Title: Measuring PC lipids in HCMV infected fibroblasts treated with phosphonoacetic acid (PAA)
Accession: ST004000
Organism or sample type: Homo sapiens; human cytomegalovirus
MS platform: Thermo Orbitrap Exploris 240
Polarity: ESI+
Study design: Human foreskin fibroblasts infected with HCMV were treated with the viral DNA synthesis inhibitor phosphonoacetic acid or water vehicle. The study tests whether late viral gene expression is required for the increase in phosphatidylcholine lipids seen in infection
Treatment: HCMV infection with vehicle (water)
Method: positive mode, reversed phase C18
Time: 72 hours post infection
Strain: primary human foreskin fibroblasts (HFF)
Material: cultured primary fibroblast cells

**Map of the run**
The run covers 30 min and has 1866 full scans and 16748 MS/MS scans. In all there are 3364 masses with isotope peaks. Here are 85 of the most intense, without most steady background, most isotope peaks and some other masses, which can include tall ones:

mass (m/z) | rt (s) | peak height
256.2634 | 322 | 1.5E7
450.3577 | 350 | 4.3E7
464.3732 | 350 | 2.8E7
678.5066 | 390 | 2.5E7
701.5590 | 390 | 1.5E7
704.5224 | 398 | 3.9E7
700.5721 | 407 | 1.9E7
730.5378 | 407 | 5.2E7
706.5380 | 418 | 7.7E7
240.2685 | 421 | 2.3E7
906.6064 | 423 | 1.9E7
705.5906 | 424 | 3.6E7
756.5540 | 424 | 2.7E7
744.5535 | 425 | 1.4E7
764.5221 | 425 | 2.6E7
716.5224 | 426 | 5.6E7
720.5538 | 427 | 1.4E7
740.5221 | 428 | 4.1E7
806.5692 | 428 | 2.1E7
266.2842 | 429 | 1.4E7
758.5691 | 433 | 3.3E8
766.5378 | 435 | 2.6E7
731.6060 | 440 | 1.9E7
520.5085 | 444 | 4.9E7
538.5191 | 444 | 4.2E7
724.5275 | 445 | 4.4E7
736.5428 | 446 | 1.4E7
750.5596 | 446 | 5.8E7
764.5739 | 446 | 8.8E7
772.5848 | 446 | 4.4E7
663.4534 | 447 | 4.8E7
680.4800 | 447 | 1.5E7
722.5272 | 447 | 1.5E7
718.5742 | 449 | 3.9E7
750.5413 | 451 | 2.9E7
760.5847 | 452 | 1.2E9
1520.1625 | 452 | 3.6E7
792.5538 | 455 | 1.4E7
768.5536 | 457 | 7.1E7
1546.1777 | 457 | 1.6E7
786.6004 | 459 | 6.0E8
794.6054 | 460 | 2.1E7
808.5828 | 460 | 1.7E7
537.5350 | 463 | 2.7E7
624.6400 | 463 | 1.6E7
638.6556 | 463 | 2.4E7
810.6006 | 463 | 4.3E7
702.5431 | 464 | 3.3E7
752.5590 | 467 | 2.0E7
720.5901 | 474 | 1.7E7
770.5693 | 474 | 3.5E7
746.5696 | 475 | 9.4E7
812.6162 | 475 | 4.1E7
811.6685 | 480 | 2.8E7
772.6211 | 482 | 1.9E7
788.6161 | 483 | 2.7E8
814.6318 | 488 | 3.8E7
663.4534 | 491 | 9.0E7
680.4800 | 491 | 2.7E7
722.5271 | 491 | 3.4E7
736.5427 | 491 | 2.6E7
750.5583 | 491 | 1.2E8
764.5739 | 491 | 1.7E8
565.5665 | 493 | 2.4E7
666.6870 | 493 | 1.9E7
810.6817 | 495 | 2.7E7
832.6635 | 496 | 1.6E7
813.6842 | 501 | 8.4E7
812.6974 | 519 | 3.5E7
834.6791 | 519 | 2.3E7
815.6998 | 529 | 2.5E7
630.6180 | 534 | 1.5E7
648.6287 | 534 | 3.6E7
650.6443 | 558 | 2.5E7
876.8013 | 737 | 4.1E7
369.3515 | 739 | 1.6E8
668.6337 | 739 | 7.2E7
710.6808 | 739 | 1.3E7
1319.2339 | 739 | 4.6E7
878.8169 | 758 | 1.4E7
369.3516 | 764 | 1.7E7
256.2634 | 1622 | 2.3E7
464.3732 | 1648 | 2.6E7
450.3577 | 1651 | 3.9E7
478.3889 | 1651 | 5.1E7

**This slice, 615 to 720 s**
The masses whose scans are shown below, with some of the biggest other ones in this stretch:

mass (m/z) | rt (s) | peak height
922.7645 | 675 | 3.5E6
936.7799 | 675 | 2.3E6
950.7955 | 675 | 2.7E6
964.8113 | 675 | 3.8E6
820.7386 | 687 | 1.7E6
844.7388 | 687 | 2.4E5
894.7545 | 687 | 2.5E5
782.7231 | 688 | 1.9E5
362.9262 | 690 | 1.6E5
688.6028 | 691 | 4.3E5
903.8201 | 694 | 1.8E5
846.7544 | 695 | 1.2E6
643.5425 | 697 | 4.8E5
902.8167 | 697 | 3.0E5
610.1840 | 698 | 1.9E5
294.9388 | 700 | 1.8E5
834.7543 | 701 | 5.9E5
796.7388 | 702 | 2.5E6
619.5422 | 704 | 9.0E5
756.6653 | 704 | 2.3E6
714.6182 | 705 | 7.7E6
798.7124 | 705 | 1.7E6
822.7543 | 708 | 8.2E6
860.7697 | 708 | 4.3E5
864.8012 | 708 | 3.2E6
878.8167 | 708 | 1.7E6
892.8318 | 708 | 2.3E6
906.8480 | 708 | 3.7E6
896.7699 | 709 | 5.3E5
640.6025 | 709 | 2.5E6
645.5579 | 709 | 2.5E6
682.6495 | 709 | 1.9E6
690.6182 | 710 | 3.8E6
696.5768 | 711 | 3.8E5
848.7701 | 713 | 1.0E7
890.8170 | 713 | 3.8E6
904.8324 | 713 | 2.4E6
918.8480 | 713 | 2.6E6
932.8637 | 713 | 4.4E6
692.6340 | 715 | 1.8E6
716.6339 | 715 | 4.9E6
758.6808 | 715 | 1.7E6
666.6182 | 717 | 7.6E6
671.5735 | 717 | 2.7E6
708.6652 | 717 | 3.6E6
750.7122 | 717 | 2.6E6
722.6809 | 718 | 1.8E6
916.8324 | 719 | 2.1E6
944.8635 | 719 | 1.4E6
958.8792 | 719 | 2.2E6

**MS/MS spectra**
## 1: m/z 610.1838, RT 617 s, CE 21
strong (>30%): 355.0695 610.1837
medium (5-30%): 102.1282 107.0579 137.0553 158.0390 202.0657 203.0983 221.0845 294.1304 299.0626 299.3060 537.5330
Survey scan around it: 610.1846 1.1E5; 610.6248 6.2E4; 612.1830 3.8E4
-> Likely siloxane background ion. Estimated probability 0.95.

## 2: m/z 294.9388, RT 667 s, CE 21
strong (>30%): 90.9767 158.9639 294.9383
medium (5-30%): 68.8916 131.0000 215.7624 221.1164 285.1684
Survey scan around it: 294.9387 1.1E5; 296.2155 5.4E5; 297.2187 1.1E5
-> Likely salt cluster ion. Estimated probability 0.95.

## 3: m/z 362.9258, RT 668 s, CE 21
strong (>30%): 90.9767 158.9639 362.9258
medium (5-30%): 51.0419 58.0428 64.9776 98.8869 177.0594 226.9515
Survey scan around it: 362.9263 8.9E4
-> Likely salt cluster ion. Estimated probability 0.97.

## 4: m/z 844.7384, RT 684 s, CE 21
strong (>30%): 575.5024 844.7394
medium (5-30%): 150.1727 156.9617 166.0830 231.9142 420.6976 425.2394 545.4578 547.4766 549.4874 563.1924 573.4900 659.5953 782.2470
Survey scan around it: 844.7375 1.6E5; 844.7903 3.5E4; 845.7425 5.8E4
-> Level 3: TG 50:4 | C53H94O6 | [M+NH4]+.
Annotated peaks:
  545.4578 = C35H61O4+
  549.4874 = C35H65O4+
  575.5024 = C37H67O4+
  659.5953 = C43H79O4+ loss of C10H19NO2
  844.7394 = C53H98NO6+ precursor

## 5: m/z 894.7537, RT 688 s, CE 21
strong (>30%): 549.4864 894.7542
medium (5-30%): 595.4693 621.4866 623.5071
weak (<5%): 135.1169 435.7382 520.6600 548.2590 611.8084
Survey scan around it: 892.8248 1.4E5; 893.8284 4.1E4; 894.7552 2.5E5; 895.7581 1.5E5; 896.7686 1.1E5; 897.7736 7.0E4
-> Ion C57H100NO6+, likely [M+NH4]+ of C57H96O6; structure open. Estimated probability 0.96. Likely class: Glycerolipids.
Annotated peaks:
  135.1169 = C10H15+
  549.4864 = C35H65O4+
  621.4866 = C41H65O4+
  894.7542 = C57H100NO6+ precursor

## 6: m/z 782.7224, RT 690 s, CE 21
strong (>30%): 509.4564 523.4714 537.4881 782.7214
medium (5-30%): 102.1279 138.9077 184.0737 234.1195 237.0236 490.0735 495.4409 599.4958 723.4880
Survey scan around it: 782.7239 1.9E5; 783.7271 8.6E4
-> The ion is C48H96NO6+. Estimated probability 1.00. Likely class: Glycerolipids.
Annotated peaks:
  495.4409 = C31H59O4+
  509.4564 = C32H61O4+
  523.4714 = C33H63O4+
  537.4881 = C34H65O4+
  782.7214 = C48H96NO6+ precursor

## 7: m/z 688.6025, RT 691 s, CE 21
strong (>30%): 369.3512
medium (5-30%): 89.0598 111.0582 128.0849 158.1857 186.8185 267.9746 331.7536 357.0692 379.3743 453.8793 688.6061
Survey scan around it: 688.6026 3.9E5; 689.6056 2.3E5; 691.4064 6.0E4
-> Fragments are those of a cholesteryl ester. Mass fits CE 20:5, C47H74O2, as [M+NH4]+.
Annotated peaks:
  369.3512 = C27H45+
  688.6061 = C47H78NO2+ precursor

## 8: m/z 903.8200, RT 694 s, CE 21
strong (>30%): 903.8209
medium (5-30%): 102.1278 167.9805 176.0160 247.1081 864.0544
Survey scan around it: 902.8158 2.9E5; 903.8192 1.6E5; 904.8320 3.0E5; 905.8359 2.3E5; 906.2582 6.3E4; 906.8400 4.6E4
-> The ion is C57H108NO6+. What was isolated is the M+1 isotope of that ion.

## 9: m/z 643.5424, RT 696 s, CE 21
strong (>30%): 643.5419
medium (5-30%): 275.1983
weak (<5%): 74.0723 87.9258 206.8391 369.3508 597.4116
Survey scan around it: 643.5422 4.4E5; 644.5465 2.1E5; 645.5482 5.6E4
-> Candidate ion formulas, none certain: C43H72NaO2+, score 0.45.

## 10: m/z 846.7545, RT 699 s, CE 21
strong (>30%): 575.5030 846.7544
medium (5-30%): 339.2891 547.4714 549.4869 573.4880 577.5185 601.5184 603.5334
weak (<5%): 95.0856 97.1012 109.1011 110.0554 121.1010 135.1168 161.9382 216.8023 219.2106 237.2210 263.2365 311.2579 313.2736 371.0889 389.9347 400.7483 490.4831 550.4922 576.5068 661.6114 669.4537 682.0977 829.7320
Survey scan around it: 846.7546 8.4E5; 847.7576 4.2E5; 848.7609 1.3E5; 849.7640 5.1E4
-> triacylglycerol; TG 50:3; C53H96O6; [M+NH4]+. Sum composition; the individual chains are not resolved.
Annotated peaks:
  95.0856 = C7H11+
  109.1011 = C8H13+
  121.1010 = C9H13+
  135.1168 = C10H15+
  219.2106 = C16H27+
  237.2210 = C16H29O+
  263.2365 = C18H31O+
  311.2579 = C19H35O3+
  313.2736 = C19H37O3+
  339.2891 = C21H39O3+
  547.4714 = C35H63O4+
  549.4869 = C35H65O4+
  573.4880 = C37H65O4+
  575.5030 = C37H67O4+
  577.5185 = C37H69O4+
  601.5184 = C39H69O4+
  603.5334 = C39H71O4+
  661.6114 = C43H81O4+ loss of C10H19NO2
  846.7544 = C53H100NO6+ precursor

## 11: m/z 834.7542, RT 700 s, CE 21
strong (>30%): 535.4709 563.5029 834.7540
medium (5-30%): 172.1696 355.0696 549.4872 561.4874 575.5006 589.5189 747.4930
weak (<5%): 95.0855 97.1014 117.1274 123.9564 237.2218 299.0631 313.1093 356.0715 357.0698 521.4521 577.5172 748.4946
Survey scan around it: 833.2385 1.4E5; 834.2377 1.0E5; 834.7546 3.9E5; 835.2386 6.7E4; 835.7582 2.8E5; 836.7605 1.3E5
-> The ion is C52H100NO6+. Estimated probability 1.00. Likely class: Glycerolipids.
Annotated peaks:
  95.0855 = C7H11+
  97.1014 = C7H13+
  117.1274 = C7H17O+
  172.1696 = C10H22NO+
  237.2218 = C16H29O+
  535.4709 = C34H63O4+
  549.4872 = C35H65O4+
  561.4874 = C36H65O4+
  563.5029 = C36H67O4+
  589.5189 = C38H69O4+
  834.7540 = C52H100NO6+ precursor

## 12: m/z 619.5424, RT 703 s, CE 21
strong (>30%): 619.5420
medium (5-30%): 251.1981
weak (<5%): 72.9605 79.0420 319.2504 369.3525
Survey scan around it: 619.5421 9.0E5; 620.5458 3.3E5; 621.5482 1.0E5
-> Candidate ion formulas, none certain: C41H72NaO2+, score 0.08.

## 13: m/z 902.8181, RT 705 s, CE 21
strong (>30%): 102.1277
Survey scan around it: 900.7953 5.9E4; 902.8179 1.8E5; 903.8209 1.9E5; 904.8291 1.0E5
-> Ion formula probably C57H108NO6+. Estimated probability 0.54.

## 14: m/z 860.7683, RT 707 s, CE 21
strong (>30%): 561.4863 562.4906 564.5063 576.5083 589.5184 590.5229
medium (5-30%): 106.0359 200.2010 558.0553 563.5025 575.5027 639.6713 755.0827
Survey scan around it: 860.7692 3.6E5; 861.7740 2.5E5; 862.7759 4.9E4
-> Ion formula probably C54H102NO6+.

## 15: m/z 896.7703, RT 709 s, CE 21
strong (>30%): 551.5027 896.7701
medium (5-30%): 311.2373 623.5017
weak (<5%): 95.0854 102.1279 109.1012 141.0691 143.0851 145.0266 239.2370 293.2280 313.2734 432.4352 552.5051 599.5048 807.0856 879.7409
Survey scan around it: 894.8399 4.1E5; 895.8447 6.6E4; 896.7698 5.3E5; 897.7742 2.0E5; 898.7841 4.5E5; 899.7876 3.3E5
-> [M+NH4]+ of TG 54:6, C57H98O6 (rule-based lipid annotation).
Annotated peaks:
  95.0854 = C7H11+
  102.1279 = C6H16N+
  109.1012 = C8H13+
  141.0691 = C11H9+
  143.0851 = C11H11+
  239.2370 = C16H31O+
  311.2373 = C22H31O+
  313.2734 = C19H37O3+
  551.5027 = C35H67O4+
  599.5048 = C39H67O4+
  623.5017 = C41H67O4+
  879.7409 = C57H99O6+ loss of NH3
  896.7701 = C57H102NO6+ precursor

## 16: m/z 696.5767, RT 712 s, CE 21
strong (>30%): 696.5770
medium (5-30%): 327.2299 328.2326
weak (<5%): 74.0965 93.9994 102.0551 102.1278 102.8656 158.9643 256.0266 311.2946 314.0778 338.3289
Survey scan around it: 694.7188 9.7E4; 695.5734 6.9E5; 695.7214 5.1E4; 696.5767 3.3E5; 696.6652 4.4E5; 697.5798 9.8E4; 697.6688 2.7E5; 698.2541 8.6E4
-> Not annotated. The spectrum may be mixed.

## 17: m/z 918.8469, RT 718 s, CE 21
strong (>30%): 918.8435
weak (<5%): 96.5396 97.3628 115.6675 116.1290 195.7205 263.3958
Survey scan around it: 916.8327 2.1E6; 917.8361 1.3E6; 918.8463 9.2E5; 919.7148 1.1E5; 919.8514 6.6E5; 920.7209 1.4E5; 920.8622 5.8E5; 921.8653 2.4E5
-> The ion is C58H112NO6+. This scan alone may not settle the call.

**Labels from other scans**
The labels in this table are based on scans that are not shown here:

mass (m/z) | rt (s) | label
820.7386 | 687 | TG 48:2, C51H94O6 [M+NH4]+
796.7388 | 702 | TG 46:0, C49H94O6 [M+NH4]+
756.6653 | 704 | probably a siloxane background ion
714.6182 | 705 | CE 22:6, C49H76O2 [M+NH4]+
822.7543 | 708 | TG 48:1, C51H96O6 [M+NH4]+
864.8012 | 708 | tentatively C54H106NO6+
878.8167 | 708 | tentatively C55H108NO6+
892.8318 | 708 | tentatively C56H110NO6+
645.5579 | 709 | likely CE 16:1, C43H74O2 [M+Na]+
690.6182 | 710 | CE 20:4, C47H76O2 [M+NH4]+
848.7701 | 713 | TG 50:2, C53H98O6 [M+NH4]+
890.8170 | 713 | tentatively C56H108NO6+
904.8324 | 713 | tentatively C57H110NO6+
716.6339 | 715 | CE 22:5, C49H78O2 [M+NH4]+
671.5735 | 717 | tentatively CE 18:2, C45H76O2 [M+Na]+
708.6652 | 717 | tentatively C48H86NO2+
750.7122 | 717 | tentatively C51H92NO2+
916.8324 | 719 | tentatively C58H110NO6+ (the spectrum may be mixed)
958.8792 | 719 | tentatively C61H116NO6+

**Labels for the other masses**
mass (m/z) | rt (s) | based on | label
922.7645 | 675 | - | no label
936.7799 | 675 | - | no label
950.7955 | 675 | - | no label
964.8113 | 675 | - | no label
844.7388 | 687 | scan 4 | TG 50:4, C53H94O6 [M+NH4]+
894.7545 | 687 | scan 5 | probably C57H96O6 [M+NH4]+
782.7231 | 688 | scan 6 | C48H96NO6+
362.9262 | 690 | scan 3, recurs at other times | probably a salt cluster ion (perhaps background, or a peak's tail)
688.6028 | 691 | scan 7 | CE 20:5, C47H74O2 [M+NH4]+
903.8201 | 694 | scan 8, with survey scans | probably an isotope peak of 902.8167
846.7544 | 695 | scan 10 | TG 50:3, C53H96O6 [M+NH4]+
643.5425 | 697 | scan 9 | no label
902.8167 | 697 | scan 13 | tentatively C57H108NO6+
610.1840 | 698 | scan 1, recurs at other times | probably a siloxane background ion (perhaps background, or a peak's tail)
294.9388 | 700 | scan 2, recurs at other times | probably a salt cluster ion (perhaps background, or a peak's tail)
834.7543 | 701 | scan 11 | C52H100NO6+
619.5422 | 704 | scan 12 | no label
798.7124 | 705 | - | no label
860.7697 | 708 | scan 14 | tentatively C54H102NO6+
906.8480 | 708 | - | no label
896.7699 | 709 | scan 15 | TG 54:6, C57H98O6 [M+NH4]+
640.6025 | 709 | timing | probably [M+NH4]+ of the molecule that gives 645.5579 (likely CE 16:1)
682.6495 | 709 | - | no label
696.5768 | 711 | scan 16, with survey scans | probably an isotope peak of 695.5734
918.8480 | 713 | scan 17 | probably C58H112NO6+
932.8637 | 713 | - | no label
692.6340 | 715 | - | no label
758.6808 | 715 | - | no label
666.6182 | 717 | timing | probably [M+NH4]+ of the molecule that gives 671.5735 (tentatively CE 18:2)
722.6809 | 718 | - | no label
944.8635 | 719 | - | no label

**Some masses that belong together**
- At 709 s, 2 masses probably come from one molecule, likely CE 16:1 (C43H74O2): 645.5579 [M+Na]+ and 640.6025 [M+NH4]+.
- At 717 s, 2 masses probably come from one molecule, tentatively CE 18:2 (C45H76O2): 671.5735 [M+Na]+ and 666.6182 [M+NH4]+.